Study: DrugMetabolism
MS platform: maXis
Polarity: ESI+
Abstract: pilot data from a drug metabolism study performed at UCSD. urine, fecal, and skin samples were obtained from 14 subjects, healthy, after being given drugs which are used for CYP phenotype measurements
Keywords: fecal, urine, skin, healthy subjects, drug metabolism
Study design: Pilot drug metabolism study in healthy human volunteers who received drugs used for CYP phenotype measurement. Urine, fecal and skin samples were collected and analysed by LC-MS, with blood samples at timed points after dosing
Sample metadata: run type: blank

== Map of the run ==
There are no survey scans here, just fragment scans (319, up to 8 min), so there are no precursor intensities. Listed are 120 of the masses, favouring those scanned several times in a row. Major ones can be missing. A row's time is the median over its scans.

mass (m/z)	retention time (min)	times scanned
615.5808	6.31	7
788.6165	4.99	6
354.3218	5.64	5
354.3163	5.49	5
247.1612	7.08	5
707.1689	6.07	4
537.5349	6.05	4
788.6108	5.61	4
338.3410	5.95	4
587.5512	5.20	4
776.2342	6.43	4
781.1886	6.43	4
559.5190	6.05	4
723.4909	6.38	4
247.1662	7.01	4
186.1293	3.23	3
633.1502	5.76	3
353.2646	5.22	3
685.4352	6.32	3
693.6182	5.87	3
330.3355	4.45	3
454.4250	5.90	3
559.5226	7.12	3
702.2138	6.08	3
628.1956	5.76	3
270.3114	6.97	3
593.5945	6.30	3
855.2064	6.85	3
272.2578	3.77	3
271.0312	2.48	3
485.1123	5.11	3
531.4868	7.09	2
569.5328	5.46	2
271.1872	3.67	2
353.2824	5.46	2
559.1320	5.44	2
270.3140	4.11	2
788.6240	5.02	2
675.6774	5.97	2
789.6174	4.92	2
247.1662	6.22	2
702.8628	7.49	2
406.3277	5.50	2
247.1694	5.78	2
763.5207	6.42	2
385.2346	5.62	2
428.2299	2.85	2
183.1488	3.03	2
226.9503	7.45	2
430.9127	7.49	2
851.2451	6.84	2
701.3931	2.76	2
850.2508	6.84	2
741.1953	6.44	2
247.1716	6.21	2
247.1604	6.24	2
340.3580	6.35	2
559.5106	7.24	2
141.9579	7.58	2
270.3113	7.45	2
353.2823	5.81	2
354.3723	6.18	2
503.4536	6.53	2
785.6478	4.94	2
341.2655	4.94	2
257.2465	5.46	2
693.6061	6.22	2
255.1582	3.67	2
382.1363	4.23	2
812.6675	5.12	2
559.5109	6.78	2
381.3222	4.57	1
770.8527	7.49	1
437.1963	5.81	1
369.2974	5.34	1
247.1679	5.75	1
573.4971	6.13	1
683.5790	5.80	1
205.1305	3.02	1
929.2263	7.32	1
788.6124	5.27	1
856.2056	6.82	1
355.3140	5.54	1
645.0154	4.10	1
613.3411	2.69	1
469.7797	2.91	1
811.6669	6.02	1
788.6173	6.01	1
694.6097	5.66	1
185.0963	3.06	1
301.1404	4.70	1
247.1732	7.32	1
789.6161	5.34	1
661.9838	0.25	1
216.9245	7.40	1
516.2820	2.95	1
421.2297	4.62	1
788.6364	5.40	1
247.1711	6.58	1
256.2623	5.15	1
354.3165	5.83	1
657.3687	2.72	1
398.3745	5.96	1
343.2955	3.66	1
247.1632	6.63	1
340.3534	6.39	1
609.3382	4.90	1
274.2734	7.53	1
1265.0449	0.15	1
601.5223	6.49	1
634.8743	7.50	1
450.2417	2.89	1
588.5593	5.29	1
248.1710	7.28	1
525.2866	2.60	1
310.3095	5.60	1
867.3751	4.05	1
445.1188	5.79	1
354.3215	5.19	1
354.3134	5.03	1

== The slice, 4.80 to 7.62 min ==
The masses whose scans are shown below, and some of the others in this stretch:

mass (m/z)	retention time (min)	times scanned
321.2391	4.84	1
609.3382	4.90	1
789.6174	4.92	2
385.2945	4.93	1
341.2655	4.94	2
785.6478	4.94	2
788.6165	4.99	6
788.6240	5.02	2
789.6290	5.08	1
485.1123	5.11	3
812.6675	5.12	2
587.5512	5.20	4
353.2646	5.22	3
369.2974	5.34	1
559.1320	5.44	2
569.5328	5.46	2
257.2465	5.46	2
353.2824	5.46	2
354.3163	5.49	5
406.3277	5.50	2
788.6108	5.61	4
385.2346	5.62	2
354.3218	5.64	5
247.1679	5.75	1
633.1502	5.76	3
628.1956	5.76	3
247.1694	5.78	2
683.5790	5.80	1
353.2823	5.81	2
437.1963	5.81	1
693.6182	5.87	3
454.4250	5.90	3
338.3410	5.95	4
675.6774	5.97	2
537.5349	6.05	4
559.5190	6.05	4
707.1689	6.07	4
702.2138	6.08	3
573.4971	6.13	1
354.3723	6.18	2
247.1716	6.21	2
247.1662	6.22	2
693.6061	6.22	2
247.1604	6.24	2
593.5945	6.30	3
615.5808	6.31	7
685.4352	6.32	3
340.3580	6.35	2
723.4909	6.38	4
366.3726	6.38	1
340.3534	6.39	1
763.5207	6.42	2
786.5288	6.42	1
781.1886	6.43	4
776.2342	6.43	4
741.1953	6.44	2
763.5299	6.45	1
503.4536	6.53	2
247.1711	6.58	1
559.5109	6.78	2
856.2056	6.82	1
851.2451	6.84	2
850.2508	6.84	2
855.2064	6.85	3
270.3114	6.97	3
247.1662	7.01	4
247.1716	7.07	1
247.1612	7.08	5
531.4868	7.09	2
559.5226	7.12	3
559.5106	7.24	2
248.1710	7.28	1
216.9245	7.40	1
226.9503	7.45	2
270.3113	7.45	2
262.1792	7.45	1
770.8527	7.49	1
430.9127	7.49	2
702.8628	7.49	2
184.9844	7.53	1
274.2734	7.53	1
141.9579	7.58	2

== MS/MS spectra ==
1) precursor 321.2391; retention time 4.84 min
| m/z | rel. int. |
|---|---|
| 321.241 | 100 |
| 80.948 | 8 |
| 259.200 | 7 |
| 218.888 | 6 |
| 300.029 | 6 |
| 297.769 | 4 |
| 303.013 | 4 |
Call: Ion formula probably C20H33O3+. A better scan would help confirm this.

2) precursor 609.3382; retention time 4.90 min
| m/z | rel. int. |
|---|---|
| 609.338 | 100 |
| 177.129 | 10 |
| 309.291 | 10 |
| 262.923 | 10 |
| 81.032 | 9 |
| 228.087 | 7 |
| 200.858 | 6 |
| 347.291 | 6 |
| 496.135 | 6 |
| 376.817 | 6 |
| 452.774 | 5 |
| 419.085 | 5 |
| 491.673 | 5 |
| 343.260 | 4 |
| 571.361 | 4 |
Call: The ion is C34H50NaO8+. Another ion of the same compound would help confirm this.

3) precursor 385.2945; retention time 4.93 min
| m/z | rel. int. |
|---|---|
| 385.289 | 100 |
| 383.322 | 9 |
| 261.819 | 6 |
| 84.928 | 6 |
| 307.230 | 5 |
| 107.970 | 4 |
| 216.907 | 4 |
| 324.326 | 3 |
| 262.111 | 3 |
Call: The ion is C20H42NaO5+. Another ion of the same compound would help confirm this.

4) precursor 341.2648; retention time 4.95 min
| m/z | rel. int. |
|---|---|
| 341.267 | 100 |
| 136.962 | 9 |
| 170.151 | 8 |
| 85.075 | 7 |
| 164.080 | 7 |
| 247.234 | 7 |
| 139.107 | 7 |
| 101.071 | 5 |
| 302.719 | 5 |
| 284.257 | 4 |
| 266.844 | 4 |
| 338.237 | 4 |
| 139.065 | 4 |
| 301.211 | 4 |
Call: The ion is C18H38NaO4+. Another ion of the same compound would help confirm this.

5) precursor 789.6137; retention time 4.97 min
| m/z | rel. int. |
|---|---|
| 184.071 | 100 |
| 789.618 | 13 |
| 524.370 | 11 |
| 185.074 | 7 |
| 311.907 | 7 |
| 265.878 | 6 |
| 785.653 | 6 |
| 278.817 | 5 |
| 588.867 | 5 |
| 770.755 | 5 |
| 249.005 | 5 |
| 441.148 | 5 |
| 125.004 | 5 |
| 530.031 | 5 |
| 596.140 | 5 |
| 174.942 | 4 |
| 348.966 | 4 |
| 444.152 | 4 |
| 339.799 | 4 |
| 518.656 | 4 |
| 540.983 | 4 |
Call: Ion formula probably C43H86N2O8P+.
Fragment ions: 174.942 C4O6P+; 184.071 C5H15NO4P+; 524.370 C26H55NO7P+

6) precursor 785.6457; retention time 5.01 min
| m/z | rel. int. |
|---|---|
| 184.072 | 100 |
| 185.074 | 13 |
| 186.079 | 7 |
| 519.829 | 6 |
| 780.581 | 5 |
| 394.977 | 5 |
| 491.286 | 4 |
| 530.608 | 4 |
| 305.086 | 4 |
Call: Likely the lipid SM 40:2;O2 (C45H89N2O6P, [M+H]+). A better scan would help confirm this. (p = 0.76).
Fragment ions: 184.072 C5H15NO4P+

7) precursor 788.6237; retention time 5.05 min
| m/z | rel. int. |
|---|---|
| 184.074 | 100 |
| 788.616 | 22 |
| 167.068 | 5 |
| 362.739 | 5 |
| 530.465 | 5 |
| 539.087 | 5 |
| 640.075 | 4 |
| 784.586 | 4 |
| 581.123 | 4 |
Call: A weak lead: PC 36:1, C44H86NO8P, [M+H]+. A better scan would help confirm this. (p = 0.64).
Fragment ions: 167.068 C9H11O3+; 530.465 C31H65NO3P+; 788.616 precursor

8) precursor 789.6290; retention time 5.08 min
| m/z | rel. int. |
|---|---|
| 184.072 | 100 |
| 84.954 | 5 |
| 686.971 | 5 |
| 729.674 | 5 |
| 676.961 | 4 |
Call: A weak lead: SM 42:5;O2, C47H87N2O6P, [M+H-H2O]+. (p = 0.58).
Fragment ions: 184.072 C5H15NO4P+

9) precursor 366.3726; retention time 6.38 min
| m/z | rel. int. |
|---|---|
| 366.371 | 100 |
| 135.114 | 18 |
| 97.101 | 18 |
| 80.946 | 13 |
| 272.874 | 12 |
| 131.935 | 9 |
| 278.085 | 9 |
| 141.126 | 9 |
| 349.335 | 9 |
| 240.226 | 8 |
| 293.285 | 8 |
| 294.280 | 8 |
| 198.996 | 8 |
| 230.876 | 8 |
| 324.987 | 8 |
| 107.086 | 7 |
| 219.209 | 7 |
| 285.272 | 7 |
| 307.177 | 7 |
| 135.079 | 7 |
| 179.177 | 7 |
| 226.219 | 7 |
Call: Ion formula probably C24H48NO+. A better scan would help confirm this.

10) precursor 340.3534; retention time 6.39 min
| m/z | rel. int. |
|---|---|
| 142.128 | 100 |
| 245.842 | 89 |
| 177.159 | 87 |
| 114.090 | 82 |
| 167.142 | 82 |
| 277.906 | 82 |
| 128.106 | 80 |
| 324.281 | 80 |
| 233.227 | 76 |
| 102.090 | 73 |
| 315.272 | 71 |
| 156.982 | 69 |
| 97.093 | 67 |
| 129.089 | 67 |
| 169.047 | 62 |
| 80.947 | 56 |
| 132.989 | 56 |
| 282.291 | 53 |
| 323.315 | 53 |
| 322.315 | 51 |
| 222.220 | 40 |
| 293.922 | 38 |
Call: Ion formula probably C22H46NO+. A better scan would help confirm this.

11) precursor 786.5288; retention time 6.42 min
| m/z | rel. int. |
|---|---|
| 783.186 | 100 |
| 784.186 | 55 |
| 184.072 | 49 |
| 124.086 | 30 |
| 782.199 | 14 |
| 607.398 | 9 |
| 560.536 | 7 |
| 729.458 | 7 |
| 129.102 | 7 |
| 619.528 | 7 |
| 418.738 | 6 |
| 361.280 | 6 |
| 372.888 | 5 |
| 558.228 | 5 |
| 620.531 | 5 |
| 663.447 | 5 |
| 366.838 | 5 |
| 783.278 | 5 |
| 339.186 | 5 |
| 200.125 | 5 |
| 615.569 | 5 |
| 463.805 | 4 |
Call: Ion formula probably C42H77NO10P+. Much of the strong signal is not assigned to this ion.

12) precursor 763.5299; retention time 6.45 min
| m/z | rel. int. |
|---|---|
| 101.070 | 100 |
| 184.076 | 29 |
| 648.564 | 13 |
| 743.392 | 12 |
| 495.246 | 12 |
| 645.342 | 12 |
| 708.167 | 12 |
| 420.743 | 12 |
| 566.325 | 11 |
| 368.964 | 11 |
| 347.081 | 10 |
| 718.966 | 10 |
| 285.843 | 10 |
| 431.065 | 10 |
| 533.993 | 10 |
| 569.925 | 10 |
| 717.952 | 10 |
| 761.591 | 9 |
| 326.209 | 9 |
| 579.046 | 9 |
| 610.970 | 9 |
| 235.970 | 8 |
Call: A weak lead: SM 38:7;O3, C43H75N2O7P, [M+H]+. A better scan would help confirm this. (p = 0.63).
Fragment ions: 101.070 C4H9N2O+; 184.076 C12H10NO+; 495.246 C26H40O7P+; 566.325 C30H49NO7P+

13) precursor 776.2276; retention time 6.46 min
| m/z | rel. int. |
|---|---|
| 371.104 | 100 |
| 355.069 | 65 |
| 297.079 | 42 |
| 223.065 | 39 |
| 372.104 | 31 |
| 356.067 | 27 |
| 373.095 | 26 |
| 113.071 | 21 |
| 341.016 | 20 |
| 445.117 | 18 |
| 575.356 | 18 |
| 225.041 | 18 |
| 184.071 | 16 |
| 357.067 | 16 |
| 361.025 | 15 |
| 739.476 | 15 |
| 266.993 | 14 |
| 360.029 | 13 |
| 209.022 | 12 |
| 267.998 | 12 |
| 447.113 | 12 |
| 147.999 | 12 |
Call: Reads as siloxane background ion. A better scan would help confirm this. (p = 0.93)

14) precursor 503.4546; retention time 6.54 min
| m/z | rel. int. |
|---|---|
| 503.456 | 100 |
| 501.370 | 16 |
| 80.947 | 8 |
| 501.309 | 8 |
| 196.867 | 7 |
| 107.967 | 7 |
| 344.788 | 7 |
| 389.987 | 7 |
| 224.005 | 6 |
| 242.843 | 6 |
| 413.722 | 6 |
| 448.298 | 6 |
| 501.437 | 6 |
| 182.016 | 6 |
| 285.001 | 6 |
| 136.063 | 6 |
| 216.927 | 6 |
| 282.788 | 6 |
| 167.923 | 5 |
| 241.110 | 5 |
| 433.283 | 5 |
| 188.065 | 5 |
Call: The ion is C30H60N2NaO2+. Another ion of the same compound would help confirm this.

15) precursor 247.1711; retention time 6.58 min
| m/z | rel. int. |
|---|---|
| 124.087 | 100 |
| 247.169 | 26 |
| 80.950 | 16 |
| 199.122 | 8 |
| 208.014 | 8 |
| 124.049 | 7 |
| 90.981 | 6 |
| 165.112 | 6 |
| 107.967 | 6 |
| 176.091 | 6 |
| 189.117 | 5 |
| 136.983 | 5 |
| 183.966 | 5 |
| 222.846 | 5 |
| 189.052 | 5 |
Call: Ion formula probably C16H23O2+. A better scan would help confirm this. (p = 0.76)

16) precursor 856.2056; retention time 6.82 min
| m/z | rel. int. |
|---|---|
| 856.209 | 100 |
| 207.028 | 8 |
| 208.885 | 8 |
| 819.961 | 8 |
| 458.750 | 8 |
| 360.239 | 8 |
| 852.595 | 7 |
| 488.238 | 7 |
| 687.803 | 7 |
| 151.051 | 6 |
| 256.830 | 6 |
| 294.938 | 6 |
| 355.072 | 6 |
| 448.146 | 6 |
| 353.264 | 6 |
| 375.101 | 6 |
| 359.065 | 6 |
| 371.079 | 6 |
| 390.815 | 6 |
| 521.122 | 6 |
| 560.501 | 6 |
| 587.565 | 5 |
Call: Ion formula probably C42H40NaO18+. What was isolated is the M+1 isotope of that ion.

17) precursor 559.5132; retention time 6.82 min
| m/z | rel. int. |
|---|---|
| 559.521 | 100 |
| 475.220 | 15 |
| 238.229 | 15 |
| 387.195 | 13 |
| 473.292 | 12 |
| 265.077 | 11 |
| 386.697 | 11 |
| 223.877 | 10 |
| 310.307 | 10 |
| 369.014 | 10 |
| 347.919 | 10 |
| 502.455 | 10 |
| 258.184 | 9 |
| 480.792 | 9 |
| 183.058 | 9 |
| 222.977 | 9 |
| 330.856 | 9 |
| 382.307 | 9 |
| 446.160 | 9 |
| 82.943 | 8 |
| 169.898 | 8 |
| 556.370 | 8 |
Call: The ion is C34H68N2NaO2+. Another ion of the same compound would help confirm this.

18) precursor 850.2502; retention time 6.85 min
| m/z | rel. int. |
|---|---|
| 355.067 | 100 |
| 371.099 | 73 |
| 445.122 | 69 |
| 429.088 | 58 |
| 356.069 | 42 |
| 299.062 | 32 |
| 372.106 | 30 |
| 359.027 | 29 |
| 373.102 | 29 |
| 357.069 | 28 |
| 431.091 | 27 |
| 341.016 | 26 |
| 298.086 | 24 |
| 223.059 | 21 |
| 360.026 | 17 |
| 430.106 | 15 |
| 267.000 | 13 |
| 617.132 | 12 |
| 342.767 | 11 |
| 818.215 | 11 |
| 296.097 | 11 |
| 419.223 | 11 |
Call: Reads as siloxane background ion. A better scan would help confirm this. (p = 0.93)

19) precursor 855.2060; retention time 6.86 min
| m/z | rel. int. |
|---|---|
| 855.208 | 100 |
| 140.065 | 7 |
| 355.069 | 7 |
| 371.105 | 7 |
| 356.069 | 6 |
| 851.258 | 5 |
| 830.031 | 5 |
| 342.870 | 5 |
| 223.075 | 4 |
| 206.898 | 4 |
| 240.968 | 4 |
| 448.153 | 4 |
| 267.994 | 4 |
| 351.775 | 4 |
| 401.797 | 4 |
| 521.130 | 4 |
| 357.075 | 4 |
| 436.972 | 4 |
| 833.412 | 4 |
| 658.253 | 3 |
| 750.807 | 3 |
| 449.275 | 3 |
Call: Ion formula probably C42H40NaO18+. A better scan would help confirm this.

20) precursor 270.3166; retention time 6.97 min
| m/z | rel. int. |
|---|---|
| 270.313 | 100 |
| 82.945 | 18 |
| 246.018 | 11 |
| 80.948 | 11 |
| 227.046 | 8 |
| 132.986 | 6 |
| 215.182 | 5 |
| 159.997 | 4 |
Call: The ion is C18H40N+. A better scan would help confirm this.

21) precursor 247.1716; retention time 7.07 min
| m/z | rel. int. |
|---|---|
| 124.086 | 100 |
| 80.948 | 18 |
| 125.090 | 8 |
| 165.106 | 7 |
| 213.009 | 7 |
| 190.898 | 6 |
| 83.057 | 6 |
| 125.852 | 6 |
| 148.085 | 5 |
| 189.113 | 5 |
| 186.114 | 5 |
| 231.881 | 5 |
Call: Ion formula probably C16H23O2+. A better scan would help confirm this. (p = 0.58)

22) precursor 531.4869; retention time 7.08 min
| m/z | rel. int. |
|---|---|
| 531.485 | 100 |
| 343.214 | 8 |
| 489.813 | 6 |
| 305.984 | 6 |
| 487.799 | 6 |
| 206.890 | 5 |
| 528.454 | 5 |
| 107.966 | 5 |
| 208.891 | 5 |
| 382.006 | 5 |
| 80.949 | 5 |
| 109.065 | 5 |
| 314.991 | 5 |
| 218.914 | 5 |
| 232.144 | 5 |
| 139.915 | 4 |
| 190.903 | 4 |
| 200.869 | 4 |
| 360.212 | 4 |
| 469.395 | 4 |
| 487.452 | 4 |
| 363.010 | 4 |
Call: The ion is C32H64N2NaO2+. Another ion of the same compound would help confirm this.

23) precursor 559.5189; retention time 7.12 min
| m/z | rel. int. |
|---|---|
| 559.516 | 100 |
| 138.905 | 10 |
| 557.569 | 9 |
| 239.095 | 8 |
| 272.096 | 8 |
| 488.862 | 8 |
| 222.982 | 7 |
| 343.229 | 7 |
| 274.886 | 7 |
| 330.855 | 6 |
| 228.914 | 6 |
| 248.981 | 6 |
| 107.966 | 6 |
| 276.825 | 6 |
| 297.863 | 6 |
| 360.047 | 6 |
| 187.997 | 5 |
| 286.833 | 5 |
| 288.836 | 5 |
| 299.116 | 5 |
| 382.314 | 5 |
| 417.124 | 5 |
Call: Ion formula probably C34H68N2NaO2+. Another ion of the same compound would help confirm this.

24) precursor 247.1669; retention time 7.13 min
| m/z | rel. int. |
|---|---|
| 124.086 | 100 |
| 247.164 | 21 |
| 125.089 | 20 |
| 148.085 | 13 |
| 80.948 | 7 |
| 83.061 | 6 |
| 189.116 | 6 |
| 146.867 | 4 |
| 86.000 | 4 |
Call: Ion formula probably C12H19N6+. A better scan would help confirm this. (p = 0.90).
Fragment ions: 83.061 C4H7N2+; 124.086 C6H10N3+; 148.085 C8H10N3+ (C4H9N3 lost); 247.164 precursor

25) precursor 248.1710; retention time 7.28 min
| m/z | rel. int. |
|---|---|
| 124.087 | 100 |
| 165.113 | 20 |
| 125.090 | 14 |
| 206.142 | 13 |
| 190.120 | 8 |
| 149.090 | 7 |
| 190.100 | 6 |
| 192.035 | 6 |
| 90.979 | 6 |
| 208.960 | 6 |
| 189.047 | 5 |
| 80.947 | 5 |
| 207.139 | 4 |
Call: Ion formula probably C12H19N6+. What was isolated is the M+1 isotope of that ion. (p = 0.85)

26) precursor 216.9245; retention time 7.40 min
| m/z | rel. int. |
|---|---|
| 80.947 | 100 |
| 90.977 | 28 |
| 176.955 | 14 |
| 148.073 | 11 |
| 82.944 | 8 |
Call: Reads as salt cluster ion (C2O2ClF3Na3+). A better scan would help confirm this. (p = 0.95)

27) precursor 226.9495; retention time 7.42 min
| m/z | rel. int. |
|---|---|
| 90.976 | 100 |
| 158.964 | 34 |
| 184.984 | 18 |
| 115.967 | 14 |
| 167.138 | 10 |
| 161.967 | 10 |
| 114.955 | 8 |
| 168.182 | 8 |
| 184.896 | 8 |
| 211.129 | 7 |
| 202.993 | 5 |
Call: Reads as salt cluster ion. A better scan would help confirm this. (p = 0.93)

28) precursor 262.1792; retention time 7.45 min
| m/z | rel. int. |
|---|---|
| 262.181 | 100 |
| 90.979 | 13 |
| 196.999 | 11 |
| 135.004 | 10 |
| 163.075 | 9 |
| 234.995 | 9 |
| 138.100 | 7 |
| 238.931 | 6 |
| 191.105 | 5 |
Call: Ion formula probably C16H24NO2+. A better scan would help confirm this.

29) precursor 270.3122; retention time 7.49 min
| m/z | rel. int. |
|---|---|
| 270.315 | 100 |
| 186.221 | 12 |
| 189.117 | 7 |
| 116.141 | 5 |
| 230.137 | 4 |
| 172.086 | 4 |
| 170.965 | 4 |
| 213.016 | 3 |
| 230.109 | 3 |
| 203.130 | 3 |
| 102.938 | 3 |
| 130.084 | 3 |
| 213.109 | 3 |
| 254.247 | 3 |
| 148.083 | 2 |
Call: The ion is C18H40N+. A better scan would help confirm this.

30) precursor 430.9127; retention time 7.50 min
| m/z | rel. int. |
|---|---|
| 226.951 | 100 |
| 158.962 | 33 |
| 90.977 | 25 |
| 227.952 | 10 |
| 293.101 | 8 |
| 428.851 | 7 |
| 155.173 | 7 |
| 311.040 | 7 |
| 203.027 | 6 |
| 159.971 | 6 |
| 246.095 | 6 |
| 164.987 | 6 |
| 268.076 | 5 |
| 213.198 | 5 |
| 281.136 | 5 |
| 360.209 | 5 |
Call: Reads as salt cluster ion. (p = 0.80)

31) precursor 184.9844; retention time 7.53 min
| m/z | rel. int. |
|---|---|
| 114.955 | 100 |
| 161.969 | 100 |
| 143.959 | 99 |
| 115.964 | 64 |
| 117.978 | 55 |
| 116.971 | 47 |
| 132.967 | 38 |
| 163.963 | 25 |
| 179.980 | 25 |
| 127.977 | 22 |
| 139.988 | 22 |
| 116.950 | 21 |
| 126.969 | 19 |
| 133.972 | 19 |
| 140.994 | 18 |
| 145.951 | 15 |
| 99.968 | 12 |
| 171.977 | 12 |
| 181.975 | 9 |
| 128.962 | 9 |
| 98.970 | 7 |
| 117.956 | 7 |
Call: Reads as inorganic or metal-containing ion. (p = 0.80)

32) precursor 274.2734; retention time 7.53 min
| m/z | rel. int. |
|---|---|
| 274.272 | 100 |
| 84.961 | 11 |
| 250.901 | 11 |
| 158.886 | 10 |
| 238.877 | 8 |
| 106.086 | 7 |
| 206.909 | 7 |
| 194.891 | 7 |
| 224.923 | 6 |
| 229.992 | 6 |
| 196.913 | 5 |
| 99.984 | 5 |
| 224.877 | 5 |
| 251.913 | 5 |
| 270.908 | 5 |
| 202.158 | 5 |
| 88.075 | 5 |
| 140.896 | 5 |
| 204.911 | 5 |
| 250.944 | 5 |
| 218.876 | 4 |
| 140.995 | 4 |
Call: Ion formula probably C16H36NO2+.

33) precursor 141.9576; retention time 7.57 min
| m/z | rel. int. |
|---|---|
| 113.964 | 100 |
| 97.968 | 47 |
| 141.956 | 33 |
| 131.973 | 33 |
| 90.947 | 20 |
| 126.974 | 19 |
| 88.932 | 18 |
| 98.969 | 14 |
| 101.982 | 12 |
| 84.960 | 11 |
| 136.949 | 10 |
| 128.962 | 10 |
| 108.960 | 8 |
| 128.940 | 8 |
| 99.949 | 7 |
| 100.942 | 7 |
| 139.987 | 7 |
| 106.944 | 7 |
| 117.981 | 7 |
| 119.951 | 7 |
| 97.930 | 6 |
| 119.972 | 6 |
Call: Reads as inorganic or metal-containing ion. (p = 0.80)

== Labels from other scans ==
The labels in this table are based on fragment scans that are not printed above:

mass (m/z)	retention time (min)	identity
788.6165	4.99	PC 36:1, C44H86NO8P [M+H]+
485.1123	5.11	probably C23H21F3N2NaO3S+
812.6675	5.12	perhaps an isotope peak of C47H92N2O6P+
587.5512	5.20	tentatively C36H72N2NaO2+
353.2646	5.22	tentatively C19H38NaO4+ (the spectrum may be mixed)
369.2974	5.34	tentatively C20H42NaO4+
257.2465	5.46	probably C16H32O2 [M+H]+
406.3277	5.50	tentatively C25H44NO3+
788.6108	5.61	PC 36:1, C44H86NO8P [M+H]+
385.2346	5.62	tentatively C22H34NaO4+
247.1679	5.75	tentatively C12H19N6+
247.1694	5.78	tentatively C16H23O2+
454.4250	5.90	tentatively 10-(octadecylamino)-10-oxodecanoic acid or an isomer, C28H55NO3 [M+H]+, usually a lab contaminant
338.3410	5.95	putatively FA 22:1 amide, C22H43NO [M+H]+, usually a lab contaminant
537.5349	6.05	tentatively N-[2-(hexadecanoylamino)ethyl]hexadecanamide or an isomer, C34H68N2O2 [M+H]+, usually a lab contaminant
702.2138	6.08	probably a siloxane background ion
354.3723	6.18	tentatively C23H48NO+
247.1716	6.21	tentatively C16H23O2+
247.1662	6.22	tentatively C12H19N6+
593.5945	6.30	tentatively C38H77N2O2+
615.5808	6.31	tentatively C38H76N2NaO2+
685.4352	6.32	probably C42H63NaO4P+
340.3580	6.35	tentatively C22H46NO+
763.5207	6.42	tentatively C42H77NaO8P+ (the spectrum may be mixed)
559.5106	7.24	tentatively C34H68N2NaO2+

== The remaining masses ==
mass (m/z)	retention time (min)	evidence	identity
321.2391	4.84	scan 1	tentatively C20H33O3+
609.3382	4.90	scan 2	probably C34H50NaO8+
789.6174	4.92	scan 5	tentatively C43H86N2O8P+
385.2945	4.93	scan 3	probably C20H42NaO5+
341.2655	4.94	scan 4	probably C18H38NaO4+
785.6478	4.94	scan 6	likely SM 40:2;O2, C45H89N2O6P [M+H]+
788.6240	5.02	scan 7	tentatively PC 36:1, C44H86NO8P [M+H]+
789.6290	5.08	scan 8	tentatively SM 42:5;O2, C47H87N2O6P [M+H-H2O]+
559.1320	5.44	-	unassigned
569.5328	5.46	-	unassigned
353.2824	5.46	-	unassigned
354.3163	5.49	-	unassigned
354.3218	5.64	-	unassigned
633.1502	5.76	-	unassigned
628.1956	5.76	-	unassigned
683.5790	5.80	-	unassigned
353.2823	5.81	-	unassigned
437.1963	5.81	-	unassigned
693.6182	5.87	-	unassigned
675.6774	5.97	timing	probably [2M+H]+ of the molecule that gives 338.3410 (putatively FA 22:1 amide), usually a lab contaminant
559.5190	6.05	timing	probably [M+Na]+ of the molecule that gives 537.5349 (tentatively N-[2-(hexadecanoylamino)ethyl]hexadecanamide or an isomer), usually a lab contaminant
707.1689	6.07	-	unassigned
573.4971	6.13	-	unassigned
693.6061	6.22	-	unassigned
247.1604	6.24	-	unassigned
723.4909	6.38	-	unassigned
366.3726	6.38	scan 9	tentatively C24H48NO+
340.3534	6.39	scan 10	tentatively C22H46NO+
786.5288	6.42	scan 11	tentatively C42H77NO10P+ (the spectrum may be mixed)
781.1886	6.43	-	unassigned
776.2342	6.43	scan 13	probably a siloxane background ion
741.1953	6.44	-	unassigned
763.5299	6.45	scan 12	tentatively SM 38:7;O3, C43H75N2O7P [M+H]+
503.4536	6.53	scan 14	probably C30H60N2NaO2+
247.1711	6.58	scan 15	tentatively C16H23O2+
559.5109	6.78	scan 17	probably C34H68N2NaO2+
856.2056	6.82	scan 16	perhaps an isotope peak of C42H40NaO18+
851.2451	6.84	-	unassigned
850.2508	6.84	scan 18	probably a siloxane background ion
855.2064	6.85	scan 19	tentatively C42H40NaO18+
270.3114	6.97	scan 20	probably C18H40N+
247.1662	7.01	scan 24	tentatively C12H19N6+
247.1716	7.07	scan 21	tentatively C16H23O2+
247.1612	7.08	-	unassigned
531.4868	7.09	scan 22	probably C32H64N2NaO2+
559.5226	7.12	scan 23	tentatively C34H68N2NaO2+
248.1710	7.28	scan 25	perhaps an isotope peak of C12H19N6+
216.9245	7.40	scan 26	probably a salt cluster ion
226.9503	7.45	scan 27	probably a salt cluster ion
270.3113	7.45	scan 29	probably C18H40N+
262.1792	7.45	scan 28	tentatively C16H24NO2+
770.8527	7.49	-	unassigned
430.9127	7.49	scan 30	probably a salt cluster ion
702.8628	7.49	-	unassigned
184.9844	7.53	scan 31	probably an inorganic or metal-containing ion
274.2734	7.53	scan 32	tentatively C16H36NO2+
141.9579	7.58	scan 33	probably an inorganic or metal-containing ion

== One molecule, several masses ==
- At 5.95 min, 2 masses probably come from one molecule, putatively FA 22:1 amide (C22H43NO), usually a lab contaminant: 338.3410 [M+H]+ and 675.6774 [2M+H]+.
- At 6.05 min, 2 masses probably come from one molecule, tentatively N-[2-(hexadecanoylamino)ethyl]hexadecanamide or an isomer (C34H68N2O2), usually a lab contaminant: 537.5349 [M+H]+ and 559.5190 [M+Na]+.